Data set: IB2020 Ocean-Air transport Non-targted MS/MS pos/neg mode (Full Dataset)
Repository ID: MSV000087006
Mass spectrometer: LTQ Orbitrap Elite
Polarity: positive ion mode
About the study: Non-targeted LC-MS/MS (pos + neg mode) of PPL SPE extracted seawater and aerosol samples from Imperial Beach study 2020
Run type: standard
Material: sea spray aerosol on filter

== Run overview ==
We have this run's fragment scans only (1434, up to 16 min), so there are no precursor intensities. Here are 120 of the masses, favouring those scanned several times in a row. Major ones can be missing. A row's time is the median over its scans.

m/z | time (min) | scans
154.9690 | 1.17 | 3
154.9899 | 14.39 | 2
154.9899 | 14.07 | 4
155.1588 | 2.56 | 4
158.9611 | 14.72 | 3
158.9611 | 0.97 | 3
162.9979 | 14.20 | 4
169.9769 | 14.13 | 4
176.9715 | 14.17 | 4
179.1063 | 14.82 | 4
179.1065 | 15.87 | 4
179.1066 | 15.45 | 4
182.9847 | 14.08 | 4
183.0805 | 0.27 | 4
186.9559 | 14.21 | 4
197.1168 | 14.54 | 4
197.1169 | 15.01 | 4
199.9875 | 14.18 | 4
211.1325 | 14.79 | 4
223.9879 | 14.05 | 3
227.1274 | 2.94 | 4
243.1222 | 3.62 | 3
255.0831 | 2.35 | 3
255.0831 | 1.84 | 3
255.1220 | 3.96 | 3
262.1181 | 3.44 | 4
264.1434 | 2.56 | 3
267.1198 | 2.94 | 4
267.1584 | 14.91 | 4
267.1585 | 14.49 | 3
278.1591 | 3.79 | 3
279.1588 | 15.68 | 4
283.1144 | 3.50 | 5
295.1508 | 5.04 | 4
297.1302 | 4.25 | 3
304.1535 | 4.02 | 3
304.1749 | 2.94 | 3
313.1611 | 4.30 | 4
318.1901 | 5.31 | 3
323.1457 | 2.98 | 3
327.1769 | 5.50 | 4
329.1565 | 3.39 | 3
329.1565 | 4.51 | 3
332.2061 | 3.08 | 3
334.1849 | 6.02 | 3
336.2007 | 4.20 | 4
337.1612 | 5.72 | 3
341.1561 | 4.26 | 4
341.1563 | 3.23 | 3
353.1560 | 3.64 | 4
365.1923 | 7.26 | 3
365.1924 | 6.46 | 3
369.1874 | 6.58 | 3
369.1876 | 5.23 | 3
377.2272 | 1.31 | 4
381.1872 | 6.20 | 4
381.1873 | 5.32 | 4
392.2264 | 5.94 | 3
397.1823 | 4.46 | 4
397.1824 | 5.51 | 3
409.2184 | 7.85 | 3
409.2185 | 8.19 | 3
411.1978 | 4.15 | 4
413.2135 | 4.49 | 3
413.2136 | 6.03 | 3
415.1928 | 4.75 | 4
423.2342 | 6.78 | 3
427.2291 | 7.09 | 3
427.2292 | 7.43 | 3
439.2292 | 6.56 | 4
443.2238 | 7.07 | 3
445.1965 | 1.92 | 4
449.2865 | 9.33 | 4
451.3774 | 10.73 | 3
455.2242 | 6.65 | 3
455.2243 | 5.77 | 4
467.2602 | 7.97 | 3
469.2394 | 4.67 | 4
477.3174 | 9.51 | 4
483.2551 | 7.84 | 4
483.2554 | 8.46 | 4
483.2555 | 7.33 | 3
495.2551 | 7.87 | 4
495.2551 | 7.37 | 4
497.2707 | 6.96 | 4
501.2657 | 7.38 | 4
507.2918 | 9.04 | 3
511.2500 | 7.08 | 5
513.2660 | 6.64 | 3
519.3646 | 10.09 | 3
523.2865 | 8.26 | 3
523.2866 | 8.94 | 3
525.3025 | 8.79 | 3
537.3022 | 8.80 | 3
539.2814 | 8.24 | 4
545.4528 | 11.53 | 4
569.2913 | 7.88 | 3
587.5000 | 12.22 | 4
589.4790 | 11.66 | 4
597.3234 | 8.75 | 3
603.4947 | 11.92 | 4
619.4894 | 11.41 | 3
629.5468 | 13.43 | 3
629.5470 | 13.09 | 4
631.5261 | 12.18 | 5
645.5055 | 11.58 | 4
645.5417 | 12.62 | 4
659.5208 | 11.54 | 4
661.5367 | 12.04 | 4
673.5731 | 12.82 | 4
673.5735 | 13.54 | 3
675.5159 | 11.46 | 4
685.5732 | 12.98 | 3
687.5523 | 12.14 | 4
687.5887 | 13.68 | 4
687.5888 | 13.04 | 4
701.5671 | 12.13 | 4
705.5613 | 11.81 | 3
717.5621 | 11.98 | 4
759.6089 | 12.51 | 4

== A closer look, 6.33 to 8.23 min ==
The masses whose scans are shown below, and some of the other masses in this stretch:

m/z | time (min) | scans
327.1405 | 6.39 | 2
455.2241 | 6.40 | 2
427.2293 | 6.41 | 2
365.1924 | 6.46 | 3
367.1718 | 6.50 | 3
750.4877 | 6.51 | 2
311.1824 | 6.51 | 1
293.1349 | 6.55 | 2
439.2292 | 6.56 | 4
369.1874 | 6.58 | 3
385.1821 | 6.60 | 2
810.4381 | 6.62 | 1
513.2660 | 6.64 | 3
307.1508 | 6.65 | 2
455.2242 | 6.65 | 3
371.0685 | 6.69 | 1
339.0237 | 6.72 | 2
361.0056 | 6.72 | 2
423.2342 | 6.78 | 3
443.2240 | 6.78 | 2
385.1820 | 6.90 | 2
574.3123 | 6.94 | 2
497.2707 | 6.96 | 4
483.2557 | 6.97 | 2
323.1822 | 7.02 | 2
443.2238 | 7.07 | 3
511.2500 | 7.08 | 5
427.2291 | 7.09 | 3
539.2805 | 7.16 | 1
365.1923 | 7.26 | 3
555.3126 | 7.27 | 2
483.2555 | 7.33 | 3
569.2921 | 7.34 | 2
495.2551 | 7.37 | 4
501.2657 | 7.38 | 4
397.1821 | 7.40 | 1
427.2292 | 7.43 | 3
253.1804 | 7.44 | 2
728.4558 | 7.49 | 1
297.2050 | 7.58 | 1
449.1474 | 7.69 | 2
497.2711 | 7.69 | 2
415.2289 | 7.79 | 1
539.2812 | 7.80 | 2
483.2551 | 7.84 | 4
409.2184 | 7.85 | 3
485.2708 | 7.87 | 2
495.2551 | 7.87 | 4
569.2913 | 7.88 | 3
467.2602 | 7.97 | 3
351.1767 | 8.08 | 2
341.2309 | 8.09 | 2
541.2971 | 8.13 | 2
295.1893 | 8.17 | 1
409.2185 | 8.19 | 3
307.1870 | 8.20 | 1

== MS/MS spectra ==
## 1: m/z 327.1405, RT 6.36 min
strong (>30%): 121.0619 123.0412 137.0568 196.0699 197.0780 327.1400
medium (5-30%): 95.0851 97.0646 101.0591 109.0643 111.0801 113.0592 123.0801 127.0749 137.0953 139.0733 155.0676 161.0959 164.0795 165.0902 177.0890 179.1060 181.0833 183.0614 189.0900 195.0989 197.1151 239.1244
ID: Assigned ions: 197.0780 C8H14NaO4+, 137.0568 C6H10NaO2+, 121.0619 C6H10NaO+. Ion C14H24NaO7+, likely [M+Na]+ of C14H24O7; structure open. Estimated probability 0.72.

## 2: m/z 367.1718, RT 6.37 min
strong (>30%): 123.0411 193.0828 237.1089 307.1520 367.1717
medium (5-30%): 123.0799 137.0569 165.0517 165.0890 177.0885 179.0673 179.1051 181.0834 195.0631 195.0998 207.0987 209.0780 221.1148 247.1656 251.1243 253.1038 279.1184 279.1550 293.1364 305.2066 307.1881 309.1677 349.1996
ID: Ion C17H28NaO7+, likely [M+Na]+ of C17H28O7; structure open. A better scan would help confirm this. Estimated probability 0.76.

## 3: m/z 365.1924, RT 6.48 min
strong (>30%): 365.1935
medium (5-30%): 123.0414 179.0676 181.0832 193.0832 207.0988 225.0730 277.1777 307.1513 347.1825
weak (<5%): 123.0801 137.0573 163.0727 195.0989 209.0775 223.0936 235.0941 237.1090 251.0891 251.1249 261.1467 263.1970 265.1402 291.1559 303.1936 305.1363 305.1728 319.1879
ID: Best ion formula, uncertain: C20H29O6+. A better scan would help confirm this.

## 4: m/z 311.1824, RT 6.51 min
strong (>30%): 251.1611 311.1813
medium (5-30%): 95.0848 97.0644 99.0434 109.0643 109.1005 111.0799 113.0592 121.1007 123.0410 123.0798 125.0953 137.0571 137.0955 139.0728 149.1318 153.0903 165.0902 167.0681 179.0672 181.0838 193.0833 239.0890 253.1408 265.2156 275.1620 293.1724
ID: Assigned product ions: 253.1408 C12H22NaO4+, 251.1611 C13H24NaO3+, 139.0728 C6H12NaO2+. Best ion formula, uncertain: C15H28NaO5+. Estimated probability 0.57.

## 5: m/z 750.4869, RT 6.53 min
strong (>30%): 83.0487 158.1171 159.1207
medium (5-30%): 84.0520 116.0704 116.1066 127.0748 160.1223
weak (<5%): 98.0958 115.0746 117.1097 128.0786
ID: Peaks explained: 158.1171 C8H16NO2+, 116.1066 C6H14NO+, 83.0487 C5H7O+. Best ion formula, uncertain: C40H68N3O10+. Estimated probability 0.58.
Ranked candidates for C40H67N3O10 [M+H]+:
  COC1(C)CC(OC2C(C)C(=O)N(C)C(Cc3ccccc3)C(=O)N(C)CC(C)CC(C)(O)C(OC3OC(C)CC(N(C)C)C3O)C2C)OC(C)C1O 13%
  not listed 87%

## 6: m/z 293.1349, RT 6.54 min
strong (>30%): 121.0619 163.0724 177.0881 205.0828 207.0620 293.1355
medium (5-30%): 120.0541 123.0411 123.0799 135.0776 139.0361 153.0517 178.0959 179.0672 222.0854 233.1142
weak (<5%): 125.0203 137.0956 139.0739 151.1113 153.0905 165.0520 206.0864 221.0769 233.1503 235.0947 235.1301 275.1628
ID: Best ion formula, uncertain: C14H22NaO5+. Another ion of the same compound would help confirm this. Estimated probability 0.59.

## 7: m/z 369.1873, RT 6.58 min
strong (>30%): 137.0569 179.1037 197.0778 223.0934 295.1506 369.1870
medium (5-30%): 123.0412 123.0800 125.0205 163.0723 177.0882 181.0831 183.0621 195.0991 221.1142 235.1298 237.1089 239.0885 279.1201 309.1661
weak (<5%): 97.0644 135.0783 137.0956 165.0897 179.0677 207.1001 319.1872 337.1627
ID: Fragment formulas: 223.0934 C10H16NaO4+, 197.0778 C8H14NaO4+, 179.1037 C9H16NaO2+. Ion C17H30NaO7+, likely [M+Na]+ of C17H30O7; structure open. Estimated probability 0.82.

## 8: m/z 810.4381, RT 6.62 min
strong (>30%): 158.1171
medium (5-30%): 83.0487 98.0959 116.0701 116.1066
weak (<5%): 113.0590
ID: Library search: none. No confident formula. By mass alone: 116.0701 C5H10NO2+, 98.0959 C6H12N+.

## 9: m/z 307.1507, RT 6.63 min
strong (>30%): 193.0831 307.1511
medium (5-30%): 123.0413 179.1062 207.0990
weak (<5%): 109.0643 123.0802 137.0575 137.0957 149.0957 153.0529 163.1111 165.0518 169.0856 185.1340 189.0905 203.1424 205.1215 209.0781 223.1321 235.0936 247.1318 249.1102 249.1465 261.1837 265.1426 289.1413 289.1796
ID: Assigned product ions: 223.1321 C13H19O3+, 207.0990 C10H16NaO3+, 193.0831 C9H14NaO3+, 179.1062 C11H15O2+, 165.0518 C7H10NaO3+, 137.0957 C9H13O+. Ion C15H24NaO5+, likely [M+Na]+ of C15H24O5; structure open. Estimated probability 0.97.

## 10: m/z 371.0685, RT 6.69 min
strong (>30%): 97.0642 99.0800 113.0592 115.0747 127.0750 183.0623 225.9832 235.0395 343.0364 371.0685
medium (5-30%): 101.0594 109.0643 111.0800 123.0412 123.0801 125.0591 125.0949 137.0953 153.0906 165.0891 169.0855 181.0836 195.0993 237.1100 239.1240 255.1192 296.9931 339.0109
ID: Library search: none. Tentative formulas, best first: C12H16N2NaO10+, score 0.36. Mass differences fit C2H4 to 343.0364.

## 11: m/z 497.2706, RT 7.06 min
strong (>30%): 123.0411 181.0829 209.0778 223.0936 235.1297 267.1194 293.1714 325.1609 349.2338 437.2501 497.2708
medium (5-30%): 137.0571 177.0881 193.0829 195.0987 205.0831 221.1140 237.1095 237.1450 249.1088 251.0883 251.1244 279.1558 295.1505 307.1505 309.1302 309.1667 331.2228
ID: Fragments: 325.1609 C15H26NaO6+, 293.1714 C15H26NaO4+, 267.1194 C12H20NaO5+, 235.1297 C12H20NaO3+, 209.0778 C9H14NaO4+, 181.0829 C8H14NaO3+. Ion C24H42NaO9+, likely [M+Na]+ of C24H42O9; structure open. Estimated probability 0.96.

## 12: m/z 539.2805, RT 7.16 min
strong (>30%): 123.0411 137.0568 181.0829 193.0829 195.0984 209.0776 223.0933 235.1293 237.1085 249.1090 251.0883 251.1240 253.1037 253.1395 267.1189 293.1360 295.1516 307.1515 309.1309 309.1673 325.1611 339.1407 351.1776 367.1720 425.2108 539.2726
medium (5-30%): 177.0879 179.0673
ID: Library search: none. Tentative formulas, best first: C26H44NaO10+, score 0.12.

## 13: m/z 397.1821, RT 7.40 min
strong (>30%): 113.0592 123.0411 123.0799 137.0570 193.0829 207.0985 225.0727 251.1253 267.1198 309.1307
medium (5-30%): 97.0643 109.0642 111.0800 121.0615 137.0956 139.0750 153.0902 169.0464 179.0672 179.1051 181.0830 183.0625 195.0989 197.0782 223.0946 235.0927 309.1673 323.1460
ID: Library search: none. Tentative formulas, best first: C18H30NaO8+, score 0.14. Mass differences fit C6H10O4 to 251.1253.

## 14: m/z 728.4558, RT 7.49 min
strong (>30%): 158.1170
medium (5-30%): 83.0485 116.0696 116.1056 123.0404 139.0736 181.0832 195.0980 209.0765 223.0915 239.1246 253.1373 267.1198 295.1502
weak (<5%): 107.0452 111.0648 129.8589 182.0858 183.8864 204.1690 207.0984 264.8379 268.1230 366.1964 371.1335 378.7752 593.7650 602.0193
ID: Fragment formulas: 158.1170 C8H16NO2+, 83.0485 C5H7O+. Ion C38H66NO12+, likely [M+H]+ of C38H65NO12; structure open. Estimated probability 0.87.

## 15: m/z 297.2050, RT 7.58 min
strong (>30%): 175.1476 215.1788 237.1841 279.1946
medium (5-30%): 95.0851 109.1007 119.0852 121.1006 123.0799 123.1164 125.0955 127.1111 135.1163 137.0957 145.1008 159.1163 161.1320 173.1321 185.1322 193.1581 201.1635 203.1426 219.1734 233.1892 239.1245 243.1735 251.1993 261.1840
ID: Composition C17H29O4+; not identified further. Estimated probability 0.97.

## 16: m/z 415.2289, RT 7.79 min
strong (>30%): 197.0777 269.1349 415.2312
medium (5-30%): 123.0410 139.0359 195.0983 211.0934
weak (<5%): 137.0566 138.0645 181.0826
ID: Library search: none. Tentative formulas, best first: C19H36NaO8+, score 0.14.

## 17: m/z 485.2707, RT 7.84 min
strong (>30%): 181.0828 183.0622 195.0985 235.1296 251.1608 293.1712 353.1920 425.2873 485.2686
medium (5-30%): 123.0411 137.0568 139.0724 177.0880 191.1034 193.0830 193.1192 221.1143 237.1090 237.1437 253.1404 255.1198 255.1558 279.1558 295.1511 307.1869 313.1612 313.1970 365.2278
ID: Fragments: 293.1712 C15H26NaO4+, 251.1608 C13H24NaO3+, 235.1296 C12H20NaO3+, 195.0985 C9H16NaO3+. Ion C23H42NaO9+, likely [M+Na]+ of C23H42O9; structure open. Estimated probability 0.81.

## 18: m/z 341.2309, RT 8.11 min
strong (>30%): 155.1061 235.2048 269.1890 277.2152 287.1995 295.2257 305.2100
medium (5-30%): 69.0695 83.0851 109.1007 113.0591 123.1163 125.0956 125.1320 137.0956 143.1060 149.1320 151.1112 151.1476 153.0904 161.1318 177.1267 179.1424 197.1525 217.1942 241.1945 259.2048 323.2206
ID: Fragment formulas: 305.2100 C19H29O3+, 287.1995 C19H27O2+, 277.2152 C18H29O2+, 155.1061 C9H15O2+. Composition C19H33O5+; not identified further. Estimated probability 0.92.

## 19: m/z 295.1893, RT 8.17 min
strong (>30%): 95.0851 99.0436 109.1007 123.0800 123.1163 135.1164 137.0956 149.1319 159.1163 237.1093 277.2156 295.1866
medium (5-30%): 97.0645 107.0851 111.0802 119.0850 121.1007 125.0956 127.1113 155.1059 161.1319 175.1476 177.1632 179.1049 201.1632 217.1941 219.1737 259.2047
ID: Fragments: 137.0956 C9H13O+, 109.1007 C8H13+. Composition C17H27O4+; not identified further. Estimated probability 0.99.

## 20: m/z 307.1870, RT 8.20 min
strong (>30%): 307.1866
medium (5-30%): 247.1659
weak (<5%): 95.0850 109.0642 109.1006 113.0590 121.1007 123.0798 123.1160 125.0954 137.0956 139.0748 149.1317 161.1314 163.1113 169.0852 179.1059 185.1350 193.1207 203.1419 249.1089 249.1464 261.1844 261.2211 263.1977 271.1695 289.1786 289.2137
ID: Assigned ions: 247.1659 C14H24NaO2+, 179.1059 C11H15O2+, 137.0956 C9H13O+. Ion C16H28NaO4+, likely [M+Na]+ of C16H28O4; structure open. Estimated probability 0.91.

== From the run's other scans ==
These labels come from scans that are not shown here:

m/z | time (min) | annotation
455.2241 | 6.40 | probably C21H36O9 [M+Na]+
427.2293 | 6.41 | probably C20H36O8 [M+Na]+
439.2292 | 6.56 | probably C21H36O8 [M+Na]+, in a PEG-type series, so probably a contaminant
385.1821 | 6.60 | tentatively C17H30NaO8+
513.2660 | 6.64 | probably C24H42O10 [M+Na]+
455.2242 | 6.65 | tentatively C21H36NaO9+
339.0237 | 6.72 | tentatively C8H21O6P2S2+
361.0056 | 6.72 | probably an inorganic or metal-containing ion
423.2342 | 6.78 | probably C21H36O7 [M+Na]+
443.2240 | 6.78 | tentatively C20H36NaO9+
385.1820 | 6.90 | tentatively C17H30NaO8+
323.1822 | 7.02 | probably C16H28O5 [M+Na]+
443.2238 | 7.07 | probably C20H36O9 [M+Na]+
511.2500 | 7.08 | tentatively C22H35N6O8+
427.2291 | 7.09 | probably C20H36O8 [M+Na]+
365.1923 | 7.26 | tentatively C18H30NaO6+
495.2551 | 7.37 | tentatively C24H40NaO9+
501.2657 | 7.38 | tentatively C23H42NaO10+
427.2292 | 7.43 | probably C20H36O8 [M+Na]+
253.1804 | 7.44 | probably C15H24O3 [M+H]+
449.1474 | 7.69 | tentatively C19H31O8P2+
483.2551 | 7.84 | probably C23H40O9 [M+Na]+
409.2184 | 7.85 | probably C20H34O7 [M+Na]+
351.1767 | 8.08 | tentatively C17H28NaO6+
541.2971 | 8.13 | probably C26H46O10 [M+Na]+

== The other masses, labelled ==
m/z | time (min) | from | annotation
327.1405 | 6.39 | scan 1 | probably C14H24O7 [M+Na]+
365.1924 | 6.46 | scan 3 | tentatively C20H29O6+
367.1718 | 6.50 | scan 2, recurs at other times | probably C17H28O7 [M+Na]+ (perhaps background, or a peak's tail)
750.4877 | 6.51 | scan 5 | tentatively C40H68N3O10+
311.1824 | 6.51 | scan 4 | tentatively C15H28NaO5+
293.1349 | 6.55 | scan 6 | tentatively C14H22NaO5+
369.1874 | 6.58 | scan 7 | probably C17H30O7 [M+Na]+
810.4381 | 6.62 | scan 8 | unassigned
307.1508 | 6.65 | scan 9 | probably C15H24O5 [M+Na]+, in a PEG-type series, so probably a contaminant
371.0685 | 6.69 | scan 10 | unassigned
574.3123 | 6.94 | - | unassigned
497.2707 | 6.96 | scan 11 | probably C24H42O9 [M+Na]+
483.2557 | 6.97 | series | likely a PEG-type polymer or detergent, in a series 44.026 Da apart in neutral mass
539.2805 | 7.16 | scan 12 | unassigned
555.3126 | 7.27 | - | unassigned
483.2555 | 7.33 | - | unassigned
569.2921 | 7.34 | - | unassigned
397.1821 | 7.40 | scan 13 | unassigned
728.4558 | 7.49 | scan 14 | probably C38H65NO12 [M+H]+
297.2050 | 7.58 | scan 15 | C17H29O4+
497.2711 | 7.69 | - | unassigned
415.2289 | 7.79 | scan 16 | unassigned
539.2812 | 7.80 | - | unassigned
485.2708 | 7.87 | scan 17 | probably C23H42O9 [M+Na]+
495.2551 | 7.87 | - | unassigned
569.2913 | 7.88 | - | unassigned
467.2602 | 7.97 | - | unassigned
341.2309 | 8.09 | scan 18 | C19H33O5+
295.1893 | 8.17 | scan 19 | C17H27O4+
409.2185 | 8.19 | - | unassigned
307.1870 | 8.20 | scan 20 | probably C16H28O4 [M+Na]+